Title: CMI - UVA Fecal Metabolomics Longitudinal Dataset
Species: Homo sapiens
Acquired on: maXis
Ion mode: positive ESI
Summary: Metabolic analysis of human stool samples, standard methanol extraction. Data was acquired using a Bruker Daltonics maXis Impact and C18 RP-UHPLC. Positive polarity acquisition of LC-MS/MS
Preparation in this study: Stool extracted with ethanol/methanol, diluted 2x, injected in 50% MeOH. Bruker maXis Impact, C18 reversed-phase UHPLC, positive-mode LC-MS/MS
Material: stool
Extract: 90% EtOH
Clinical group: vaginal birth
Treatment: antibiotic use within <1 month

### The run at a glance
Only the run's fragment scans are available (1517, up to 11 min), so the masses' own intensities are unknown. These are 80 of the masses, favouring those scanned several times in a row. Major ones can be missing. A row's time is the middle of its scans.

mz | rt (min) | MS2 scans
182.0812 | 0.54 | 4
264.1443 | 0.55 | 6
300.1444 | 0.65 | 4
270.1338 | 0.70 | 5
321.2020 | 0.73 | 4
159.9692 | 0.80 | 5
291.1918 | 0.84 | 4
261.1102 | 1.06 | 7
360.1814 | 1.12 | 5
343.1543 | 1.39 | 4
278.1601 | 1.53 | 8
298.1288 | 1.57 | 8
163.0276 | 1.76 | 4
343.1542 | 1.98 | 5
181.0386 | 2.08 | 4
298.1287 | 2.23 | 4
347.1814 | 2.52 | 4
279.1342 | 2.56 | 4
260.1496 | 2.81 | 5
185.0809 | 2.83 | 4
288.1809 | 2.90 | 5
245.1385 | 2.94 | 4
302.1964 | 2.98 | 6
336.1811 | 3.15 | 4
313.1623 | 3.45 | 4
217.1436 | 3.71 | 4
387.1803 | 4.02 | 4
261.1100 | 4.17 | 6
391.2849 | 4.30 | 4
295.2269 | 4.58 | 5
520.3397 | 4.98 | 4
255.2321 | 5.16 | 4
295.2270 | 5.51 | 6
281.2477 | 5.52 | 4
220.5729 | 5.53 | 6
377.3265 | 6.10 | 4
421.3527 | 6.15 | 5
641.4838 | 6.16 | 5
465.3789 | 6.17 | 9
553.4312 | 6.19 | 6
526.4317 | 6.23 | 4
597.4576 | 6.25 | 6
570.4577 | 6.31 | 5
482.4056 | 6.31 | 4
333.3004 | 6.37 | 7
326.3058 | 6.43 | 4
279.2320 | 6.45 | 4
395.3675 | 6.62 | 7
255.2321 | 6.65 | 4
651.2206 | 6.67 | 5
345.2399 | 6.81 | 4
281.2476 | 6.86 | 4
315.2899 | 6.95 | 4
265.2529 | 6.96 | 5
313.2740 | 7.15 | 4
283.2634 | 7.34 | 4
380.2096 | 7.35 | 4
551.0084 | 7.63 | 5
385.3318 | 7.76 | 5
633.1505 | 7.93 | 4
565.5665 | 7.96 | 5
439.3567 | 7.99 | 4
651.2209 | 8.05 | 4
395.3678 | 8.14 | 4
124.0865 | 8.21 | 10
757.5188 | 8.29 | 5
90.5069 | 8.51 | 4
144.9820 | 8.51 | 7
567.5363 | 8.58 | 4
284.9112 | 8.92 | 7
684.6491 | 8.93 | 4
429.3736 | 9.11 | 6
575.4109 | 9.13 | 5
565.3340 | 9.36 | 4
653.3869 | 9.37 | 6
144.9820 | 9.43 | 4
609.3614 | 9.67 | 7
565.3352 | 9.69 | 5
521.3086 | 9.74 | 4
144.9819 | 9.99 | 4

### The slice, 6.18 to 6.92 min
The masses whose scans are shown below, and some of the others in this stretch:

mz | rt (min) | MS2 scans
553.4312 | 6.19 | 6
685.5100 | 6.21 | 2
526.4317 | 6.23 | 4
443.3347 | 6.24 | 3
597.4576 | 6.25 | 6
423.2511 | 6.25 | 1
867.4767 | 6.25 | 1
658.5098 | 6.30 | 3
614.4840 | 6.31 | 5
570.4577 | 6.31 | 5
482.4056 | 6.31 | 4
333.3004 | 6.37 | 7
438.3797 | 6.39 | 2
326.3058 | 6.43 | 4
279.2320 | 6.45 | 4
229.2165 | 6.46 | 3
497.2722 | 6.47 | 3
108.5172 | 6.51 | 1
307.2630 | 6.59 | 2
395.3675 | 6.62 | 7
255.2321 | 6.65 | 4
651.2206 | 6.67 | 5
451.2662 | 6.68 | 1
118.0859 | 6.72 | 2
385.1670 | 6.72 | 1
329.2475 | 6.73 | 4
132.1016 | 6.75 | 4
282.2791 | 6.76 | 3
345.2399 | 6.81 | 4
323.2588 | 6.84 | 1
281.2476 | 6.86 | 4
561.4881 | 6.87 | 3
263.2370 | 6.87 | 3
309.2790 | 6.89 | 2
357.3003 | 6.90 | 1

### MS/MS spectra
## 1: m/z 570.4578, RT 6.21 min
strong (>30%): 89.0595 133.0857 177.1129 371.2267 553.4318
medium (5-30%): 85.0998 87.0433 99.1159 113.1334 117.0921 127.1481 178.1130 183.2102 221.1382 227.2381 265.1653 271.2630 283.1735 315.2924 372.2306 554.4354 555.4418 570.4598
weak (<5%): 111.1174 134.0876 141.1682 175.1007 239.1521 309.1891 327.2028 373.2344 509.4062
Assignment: C29H64NO9+; most likely C29H60O9 as [M+NH4]+. No structure assigned. Confidence 0.95.
Annotated peaks:
- 87.0433: C4H7O2+
- 89.0595: C4H9O2+
- 99.1159: C7H15+
- 111.1174: C8H15+
- 127.1481: C9H19+
- 133.0857: C6H13O3+
- 183.2102: C13H27+
- 221.1382: C10H21O5+
- 271.2630: C17H35O2+
- 371.2267: C16H35O9+ (loss of C13H29N)
- 570.4598: precursor
Possible structures for C29H60O9 [M+NH4]+ (probability):
- 0.33 CCCCCCCCCCCCCOCCOCCOCCOCCOCCOCCOCCOCCO
- 0.07 CC(C)CCCCCCCCCCOCCOCCOCCOCCOCCOCCOCCOCCO
- 0.60 something else

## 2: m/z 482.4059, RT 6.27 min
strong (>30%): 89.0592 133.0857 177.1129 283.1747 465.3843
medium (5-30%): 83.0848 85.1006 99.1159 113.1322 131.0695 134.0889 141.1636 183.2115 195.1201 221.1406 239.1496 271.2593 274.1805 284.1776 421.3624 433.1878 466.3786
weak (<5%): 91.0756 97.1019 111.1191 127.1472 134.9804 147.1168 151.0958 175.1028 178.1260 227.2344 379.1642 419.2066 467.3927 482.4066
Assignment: C25H56NO7+; most likely C25H52O7 as [M+NH4]+. No structure assigned. Confidence 0.97. Likely class: Organooxygen compounds.
Annotated peaks:
- 83.0848: C6H11+
- 85.1006: C6H13+
- 99.1159: C7H15+
- 113.1322: C8H17+
- 127.1472: C9H19+
- 131.0695: C6H11O3+
- 141.1636: C10H21+
- 151.0958: C6H15O4+
- 283.1747: C12H27O7+ (loss of C13H29N)
- 482.4066: precursor

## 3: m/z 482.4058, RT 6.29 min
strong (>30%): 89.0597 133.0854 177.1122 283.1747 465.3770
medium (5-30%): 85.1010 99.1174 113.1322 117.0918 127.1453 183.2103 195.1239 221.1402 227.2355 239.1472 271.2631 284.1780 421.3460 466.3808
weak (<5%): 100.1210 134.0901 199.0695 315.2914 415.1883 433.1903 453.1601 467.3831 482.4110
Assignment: C25H56NO7+; most likely C25H52O7 as [M+NH4]+. No structure assigned. Confidence 0.97.
Annotated peaks:
- 85.1010: C6H13+
- 99.1174: C7H15+
- 113.1322: C8H17+
- 183.2103: C13H27+
- 227.2355: C15H31O+
- 283.1747: C12H27O7+ (loss of C13H29N)
- 465.3770: C25H53O7+ (loss of NH3)

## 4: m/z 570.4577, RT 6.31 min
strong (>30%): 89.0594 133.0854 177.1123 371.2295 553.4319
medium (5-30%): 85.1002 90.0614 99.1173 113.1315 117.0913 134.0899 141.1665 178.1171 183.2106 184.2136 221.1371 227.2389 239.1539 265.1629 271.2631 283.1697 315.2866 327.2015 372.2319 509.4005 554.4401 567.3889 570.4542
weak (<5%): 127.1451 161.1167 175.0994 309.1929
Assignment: C29H64NO9+; most likely C29H60O9 as [M+NH4]+. No structure assigned. Confidence 0.94. Likely class: Organooxygen compounds.
Annotated peaks:
- 85.1002: C6H13+
- 89.0594: C4H9O2+
- 99.1173: C7H15+
- 113.1315: C8H17+
- 117.0913: C6H13O2+
- 133.0854: C6H13O3+
- 161.1167: C8H17O3+
- 177.1123: C8H17O4+
- 183.2106: C13H27+
- 221.1371: C10H21O5+
- 271.2631: C17H35O2+
- 327.2015: C14H31O8+
- 570.4542: precursor
Possible structures for C29H60O9 [M+NH4]+ (probability):
- 0.33 CCCCCCCCCCCCCOCCOCCOCCOCCOCCOCCOCCOCCO
- 0.07 CC(C)CCCCCCCCCCOCCOCCOCCOCCOCCOCCOCCOCCO
- 0.60 something else

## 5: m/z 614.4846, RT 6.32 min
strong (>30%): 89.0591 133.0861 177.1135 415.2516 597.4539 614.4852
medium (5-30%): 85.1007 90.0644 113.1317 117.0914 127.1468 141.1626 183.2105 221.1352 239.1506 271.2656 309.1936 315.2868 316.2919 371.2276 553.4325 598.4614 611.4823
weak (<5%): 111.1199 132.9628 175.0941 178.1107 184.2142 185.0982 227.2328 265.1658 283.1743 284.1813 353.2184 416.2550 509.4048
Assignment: Composition C31H68NO10+; not identified further. Confidence 0.98. Likely class: Organooxygen compounds.
Annotated peaks:
- 85.1007: C6H13+
- 89.0591: C4H9O2+
- 113.1317: C8H17+
- 117.0914: C6H13O2+
- 133.0861: C6H13O3+
- 141.1626: C10H21+
- 177.1135: C11H15NO+•
- 183.2105: C13H27+
- 283.1743: C12H27O7+
- 371.2276: C16H35O9+
- 415.2516: C18H39O10+ (loss of C13H29N)
- 614.4852: precursor

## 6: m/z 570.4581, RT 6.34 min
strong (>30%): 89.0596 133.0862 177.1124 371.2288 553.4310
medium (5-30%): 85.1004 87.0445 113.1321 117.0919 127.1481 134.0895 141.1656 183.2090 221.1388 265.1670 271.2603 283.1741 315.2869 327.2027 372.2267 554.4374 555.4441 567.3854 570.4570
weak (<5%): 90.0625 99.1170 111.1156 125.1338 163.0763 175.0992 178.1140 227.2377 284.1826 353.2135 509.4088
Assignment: C29H64NO9+; most likely C29H60O9 as [M+NH4]+. No structure assigned. Confidence 0.95. Likely class: Organooxygen compounds.
Annotated peaks:
- 85.1004: C6H13+
- 87.0445: C4H7O2+
- 89.0596: C4H9O2+
- 99.1170: C7H15+
- 113.1321: C8H17+
- 127.1481: C9H19+
- 133.0862: C6H13O3+
- 177.1124: C8H17O4+
- 221.1388: C10H21O5+
- 283.1741: C12H27O7+
- 553.4310: C29H61O9+ (loss of NH3)
- 570.4570: precursor
Possible structures for C29H60O9 [M+NH4]+ (probability):
- 0.33 CCCCCCCCCCCCCOCCOCCOCCOCCOCCOCCOCCOCCO
- 0.07 CC(C)CCCCCCCCCCOCCOCCOCCOCCOCCOCCOCCOCCO
- 0.60 something else

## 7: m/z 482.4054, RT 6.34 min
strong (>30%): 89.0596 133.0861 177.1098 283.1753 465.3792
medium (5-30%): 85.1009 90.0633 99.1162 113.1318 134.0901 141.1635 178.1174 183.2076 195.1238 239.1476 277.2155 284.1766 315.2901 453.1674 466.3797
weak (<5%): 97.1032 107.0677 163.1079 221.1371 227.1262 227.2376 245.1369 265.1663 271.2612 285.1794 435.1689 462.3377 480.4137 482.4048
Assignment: C25H56NO7+; most likely C25H52O7 as [M+NH4]+. No structure assigned. Confidence 0.98. Likely class: Organooxygen compounds.
Annotated peaks:
- 85.1009: C6H13+
- 99.1162: C7H15+
- 113.1318: C8H17+
- 141.1635: C10H21+
- 239.1476: C10H23O6+
- 283.1753: C12H27O7+ (loss of C13H29N)
- 482.4048: precursor

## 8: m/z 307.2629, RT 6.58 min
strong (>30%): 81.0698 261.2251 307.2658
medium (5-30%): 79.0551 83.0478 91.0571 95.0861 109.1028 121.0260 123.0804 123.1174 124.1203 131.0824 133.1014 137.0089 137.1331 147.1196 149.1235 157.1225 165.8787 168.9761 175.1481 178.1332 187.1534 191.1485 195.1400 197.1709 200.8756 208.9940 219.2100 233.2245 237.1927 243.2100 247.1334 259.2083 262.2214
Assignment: Tentatively the lipid FA 18:3 ethyl ester (C20H34O2, [M+H]+).

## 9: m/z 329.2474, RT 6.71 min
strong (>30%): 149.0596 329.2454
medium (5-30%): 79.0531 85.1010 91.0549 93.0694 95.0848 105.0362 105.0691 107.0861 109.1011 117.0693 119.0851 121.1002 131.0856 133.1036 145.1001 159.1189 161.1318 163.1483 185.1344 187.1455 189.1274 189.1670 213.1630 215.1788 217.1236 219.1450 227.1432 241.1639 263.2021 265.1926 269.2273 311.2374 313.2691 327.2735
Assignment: Composition C22H33O2+; not identified further. Confidence 1.00.
Annotated peaks:
- 79.0531: C6H7+
- 85.1010: C6H13+
- 91.0549: C7H7+
- 93.0694: C7H9+
- 95.0848: C7H11+
- 105.0691: C8H9+
- 107.0861: C8H11+
- 109.1011: C8H13+
- 117.0693: C9H9+
- 119.0851: C9H11+
- 121.1002: C9H13+
- 131.0856: C10H11+ (loss of C12H22O2)
- 145.1001: C11H13+ (loss of C11H20O2)
- 149.0596: C9H9O2+ (loss of C13H24)
- 161.1318: C12H17+ (loss of C10H16O2)
- 163.1483: C12H19+ (loss of C10H14O2)
- 189.1274: C13H17O+ (loss of C9H16O)
- 213.1630: C16H21+ (loss of C6H12O2)
- 215.1788: C16H23+ (loss of C6H10O2)
- 227.1432: C16H19O+ (loss of C6H14O)
- 329.2454: precursor

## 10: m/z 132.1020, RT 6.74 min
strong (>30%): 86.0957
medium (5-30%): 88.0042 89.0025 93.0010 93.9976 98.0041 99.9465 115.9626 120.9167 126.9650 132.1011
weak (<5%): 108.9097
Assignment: C6H14NO2+; most likely C6H13NO2 as [M+H]+. No structure assigned. Confidence 0.96.
Annotated peaks:
- 86.0957: C5H12N+ (loss of CH2O2)
- 132.1011: precursor
Possible structures for C6H13NO2 [M+H]+ (probability):
- 0.13 Leucine, CC(C)CC(N)C(=O)O
- 0.06 Isoleucine, CCC(C)C(N)C(=O)O
- 0.04 Norleucine, CCCCC(N)C(=O)O
- 0.77 something else

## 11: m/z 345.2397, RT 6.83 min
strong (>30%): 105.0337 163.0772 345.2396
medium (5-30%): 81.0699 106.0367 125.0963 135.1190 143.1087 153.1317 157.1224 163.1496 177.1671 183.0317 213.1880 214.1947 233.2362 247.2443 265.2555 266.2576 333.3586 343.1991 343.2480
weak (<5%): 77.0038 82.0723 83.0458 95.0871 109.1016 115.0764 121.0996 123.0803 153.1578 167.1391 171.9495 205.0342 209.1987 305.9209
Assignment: Ion formula probably C20H34NaO3+. Another ion of the same compound would help confirm this.

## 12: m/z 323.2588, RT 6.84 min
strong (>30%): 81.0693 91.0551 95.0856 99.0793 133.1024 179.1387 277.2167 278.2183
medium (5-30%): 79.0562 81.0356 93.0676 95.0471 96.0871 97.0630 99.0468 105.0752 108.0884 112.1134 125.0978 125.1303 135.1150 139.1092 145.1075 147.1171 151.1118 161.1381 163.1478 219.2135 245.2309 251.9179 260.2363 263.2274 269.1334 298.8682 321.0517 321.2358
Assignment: Ion formula probably C20H35O3+. Much of the strong signal is not assigned to this ion.

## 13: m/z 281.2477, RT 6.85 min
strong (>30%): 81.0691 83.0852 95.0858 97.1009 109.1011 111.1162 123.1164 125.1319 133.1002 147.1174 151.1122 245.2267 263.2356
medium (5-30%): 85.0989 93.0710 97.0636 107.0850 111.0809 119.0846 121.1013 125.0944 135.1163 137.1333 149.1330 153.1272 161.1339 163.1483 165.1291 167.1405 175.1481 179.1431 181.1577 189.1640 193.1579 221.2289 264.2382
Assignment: Composition C18H33O2+; not identified further. Confidence 1.00. Likely class: Fatty Acyls.
Annotated peaks:
- 81.0691: C6H9+
- 83.0852: C6H11+ (loss of C12H22O2)
- 95.0858: C7H11+ (loss of C11H22O2)
- 97.0636: C6H9O+ (loss of C12H24O)
- 97.1009: C7H13+ (loss of C11H20O2)
- 107.0850: C8H11+ (loss of C10H22O2)
- 109.1011: C8H13+ (loss of C10H20O2)
- 111.0809: C7H11O+ (loss of C11H22O)
- 111.1162: C8H15+ (loss of C10H18O2)
- 119.0846: C9H11+
- 121.1013: C9H13+ (loss of C9H20O2)
- 123.1164: C9H15+ (loss of C9H18O2)
- 125.1319: C9H17+ (loss of C9H16O2)
- 133.1002: C10H13+
- 135.1163: C10H15+ (loss of C8H18O2)
- 147.1174: C11H15+
- 149.1330: C11H17+ (loss of C7H16O2)
- 151.1122: C10H15O+ (loss of C8H18O)
- 153.1272: C10H17O+ (loss of C8H16O)
- 163.1483: C12H19+ (loss of C6H14O2)
- 179.1431: C12H19O+ (loss of C6H14O)
- 181.1577: C12H21O+ (loss of C6H12O)
- 193.1579: C13H21O+ (loss of C5H12O)
- 245.2267: C18H29+ (loss of 2 H2O)
- 263.2356: C18H31O+ (loss of H2O)

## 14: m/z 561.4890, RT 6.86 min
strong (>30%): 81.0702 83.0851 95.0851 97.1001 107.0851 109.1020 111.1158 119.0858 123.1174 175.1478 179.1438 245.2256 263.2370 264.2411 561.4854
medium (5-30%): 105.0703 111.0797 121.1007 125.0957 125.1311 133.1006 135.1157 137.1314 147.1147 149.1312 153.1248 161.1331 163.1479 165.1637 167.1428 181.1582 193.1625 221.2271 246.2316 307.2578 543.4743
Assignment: Composition C36H65O4+; not identified further. Confidence 1.00. Likely class: Fatty Acyls.
Annotated peaks:
- 81.0702: C6H9+
- 83.0851: C6H11+
- 95.0851: C7H11+
- 97.1001: C7H13+
- 105.0703: C8H9+
- 107.0851: C8H11+
- 111.0797: C7H11O+
- 111.1158: C8H15+
- 119.0858: C9H11+
- 121.1007: C9H13+
- 123.1174: C9H15+
- 125.0957: C8H13O+
- 133.1006: C10H13+
- 135.1157: C10H15+
- 137.1314: C10H17+
- 149.1312: C11H17+
- 161.1331: C12H17+
- 163.1479: C12H19+
- 165.1637: C12H21+
- 167.1428: C11H19O+
- 175.1478: C13H19+
- 181.1582: C12H21O+
- 245.2256: C18H29+
- 263.2370: C18H31O+
- 561.4854: precursor

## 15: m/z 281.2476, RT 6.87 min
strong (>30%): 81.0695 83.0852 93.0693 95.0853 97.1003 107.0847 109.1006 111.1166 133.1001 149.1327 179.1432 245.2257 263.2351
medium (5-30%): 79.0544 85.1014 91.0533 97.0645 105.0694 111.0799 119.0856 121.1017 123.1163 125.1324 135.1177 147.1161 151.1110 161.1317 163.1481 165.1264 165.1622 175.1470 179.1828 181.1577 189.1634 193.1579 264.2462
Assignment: Composition C18H33O2+; not identified further. Confidence 1.00.
Annotated peaks:
- 79.0544: C6H7+
- 81.0695: C6H9+
- 83.0852: C6H11+ (loss of C12H22O2)
- 85.1014: C6H13+ (loss of C12H20O2)
- 91.0533: C7H7+
- 93.0693: C7H9+ (loss of C11H24O2)
- 95.0853: C7H11+ (loss of C11H22O2)
- 97.0645: C6H9O+ (loss of C12H24O)
- 97.1003: C7H13+ (loss of C11H20O2)
- 105.0694: C8H9+
- 107.0847: C8H11+ (loss of C10H22O2)
- 109.1006: C8H13+ (loss of C10H20O2)
- 111.0799: C7H11O+ (loss of C11H22O)
- 111.1166: C8H15+ (loss of C10H18O2)
- 119.0856: C9H11+
- 121.1017: C9H13+ (loss of C9H20O2)
- 123.1163: C9H15+ (loss of C9H18O2)
- 125.1324: C9H17+ (loss of C9H16O2)
- 133.1001: C10H13+
- 147.1161: C11H15+
- 149.1327: C11H17+ (loss of C7H16O2)
- 151.1110: C10H15O+ (loss of C8H18O)
- 163.1481: C12H19+ (loss of C6H14O2)
- 165.1264: C11H17O+ (loss of C7H16O)
- 179.1432: C12H19O+ (loss of C6H14O)
- 181.1577: C12H21O+ (loss of C6H12O)
- 193.1579: C13H21O+ (loss of C5H12O)
- 245.2257: C18H29+ (loss of 2 H2O)

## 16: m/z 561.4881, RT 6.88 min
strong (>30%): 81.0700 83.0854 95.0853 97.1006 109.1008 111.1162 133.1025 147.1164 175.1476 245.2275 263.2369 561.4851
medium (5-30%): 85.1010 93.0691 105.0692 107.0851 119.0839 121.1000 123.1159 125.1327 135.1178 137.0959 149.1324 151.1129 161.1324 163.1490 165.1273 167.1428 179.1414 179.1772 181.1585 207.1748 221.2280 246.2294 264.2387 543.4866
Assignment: Composition C36H65O4+; not identified further. Confidence 1.00.
Annotated peaks:
- 81.0700: C6H9+
- 83.0854: C6H11+
- 85.1010: C6H13+
- 93.0691: C7H9+
- 95.0853: C7H11+
- 97.1006: C7H13+
- 105.0692: C8H9+
- 107.0851: C8H11+
- 109.1008: C8H13+
- 111.1162: C8H15+
- 121.1000: C9H13+
- 123.1159: C9H15+
- 125.1327: C9H17+
- 137.0959: C9H13O+
- 147.1164: C11H15+
- 149.1324: C11H17+
- 161.1324: C12H17+
- 165.1273: C11H17O+
- 167.1428: C11H19O+
- 175.1476: C13H19+
- 181.1585: C12H21O+
- 207.1748: C14H23O+
- 263.2369: C18H31O+
- 561.4851: precursor

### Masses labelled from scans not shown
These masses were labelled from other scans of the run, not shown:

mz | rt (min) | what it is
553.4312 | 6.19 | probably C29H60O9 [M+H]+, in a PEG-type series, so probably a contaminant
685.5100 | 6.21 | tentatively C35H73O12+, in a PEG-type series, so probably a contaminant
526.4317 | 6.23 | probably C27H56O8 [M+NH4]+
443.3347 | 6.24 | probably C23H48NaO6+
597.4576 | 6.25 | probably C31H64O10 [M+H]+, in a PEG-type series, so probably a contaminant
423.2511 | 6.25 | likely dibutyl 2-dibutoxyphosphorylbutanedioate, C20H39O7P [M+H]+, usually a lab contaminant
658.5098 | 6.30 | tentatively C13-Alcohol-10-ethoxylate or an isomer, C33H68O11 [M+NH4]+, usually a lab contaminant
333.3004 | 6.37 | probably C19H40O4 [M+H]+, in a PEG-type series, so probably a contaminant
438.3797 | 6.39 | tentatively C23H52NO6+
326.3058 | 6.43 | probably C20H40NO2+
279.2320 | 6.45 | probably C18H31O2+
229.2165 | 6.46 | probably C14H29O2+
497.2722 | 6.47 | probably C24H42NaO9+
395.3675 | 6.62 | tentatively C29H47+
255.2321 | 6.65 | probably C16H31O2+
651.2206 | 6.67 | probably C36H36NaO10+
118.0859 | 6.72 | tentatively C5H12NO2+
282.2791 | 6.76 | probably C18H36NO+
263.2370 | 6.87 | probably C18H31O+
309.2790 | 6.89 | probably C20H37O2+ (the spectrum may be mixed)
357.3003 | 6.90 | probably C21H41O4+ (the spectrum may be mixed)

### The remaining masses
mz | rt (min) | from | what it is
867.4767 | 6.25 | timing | probably [2M+Na]+ of the molecule that gives 423.2511 (likely dibutyl 2-dibutoxyphosphorylbutanedioate), usually a lab contaminant
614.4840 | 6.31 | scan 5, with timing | probably [M+NH4]+ of the molecule that gives 597.4576 (C31H64O10), in a PEG-type series, so probably a contaminant
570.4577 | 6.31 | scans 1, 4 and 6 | probably C29H60O9 [M+NH4]+
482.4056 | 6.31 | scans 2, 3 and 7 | probably C25H52O7 [M+NH4]+
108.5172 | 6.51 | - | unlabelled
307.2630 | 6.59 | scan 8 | tentatively FA 18:3 ethyl ester, C20H34O2 [M+H]+
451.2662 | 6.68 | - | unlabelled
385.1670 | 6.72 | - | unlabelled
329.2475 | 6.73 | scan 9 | C22H33O2+
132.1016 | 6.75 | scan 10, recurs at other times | probably C6H13NO2 [M+H]+ (perhaps background, or a peak's tail)
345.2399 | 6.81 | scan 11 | tentatively C20H34NaO3+
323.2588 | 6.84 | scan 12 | tentatively C20H35O3+ (the spectrum may be mixed)
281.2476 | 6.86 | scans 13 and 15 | C18H33O2+
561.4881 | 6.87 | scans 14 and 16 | C36H65O4+

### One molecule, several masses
- At 6.25 min, 2 masses probably come from one molecule, C31H64O10, in a PEG-type series, so probably a contaminant: 597.4576 [M+H]+ and 614.4840 [M+NH4]+.
- At 6.25 min, 2 masses probably come from one molecule, likely dibutyl 2-dibutoxyphosphorylbutanedioate (C20H39O7P), usually a lab contaminant: 423.2511 [M+H]+ and 867.4767 [2M+Na]+.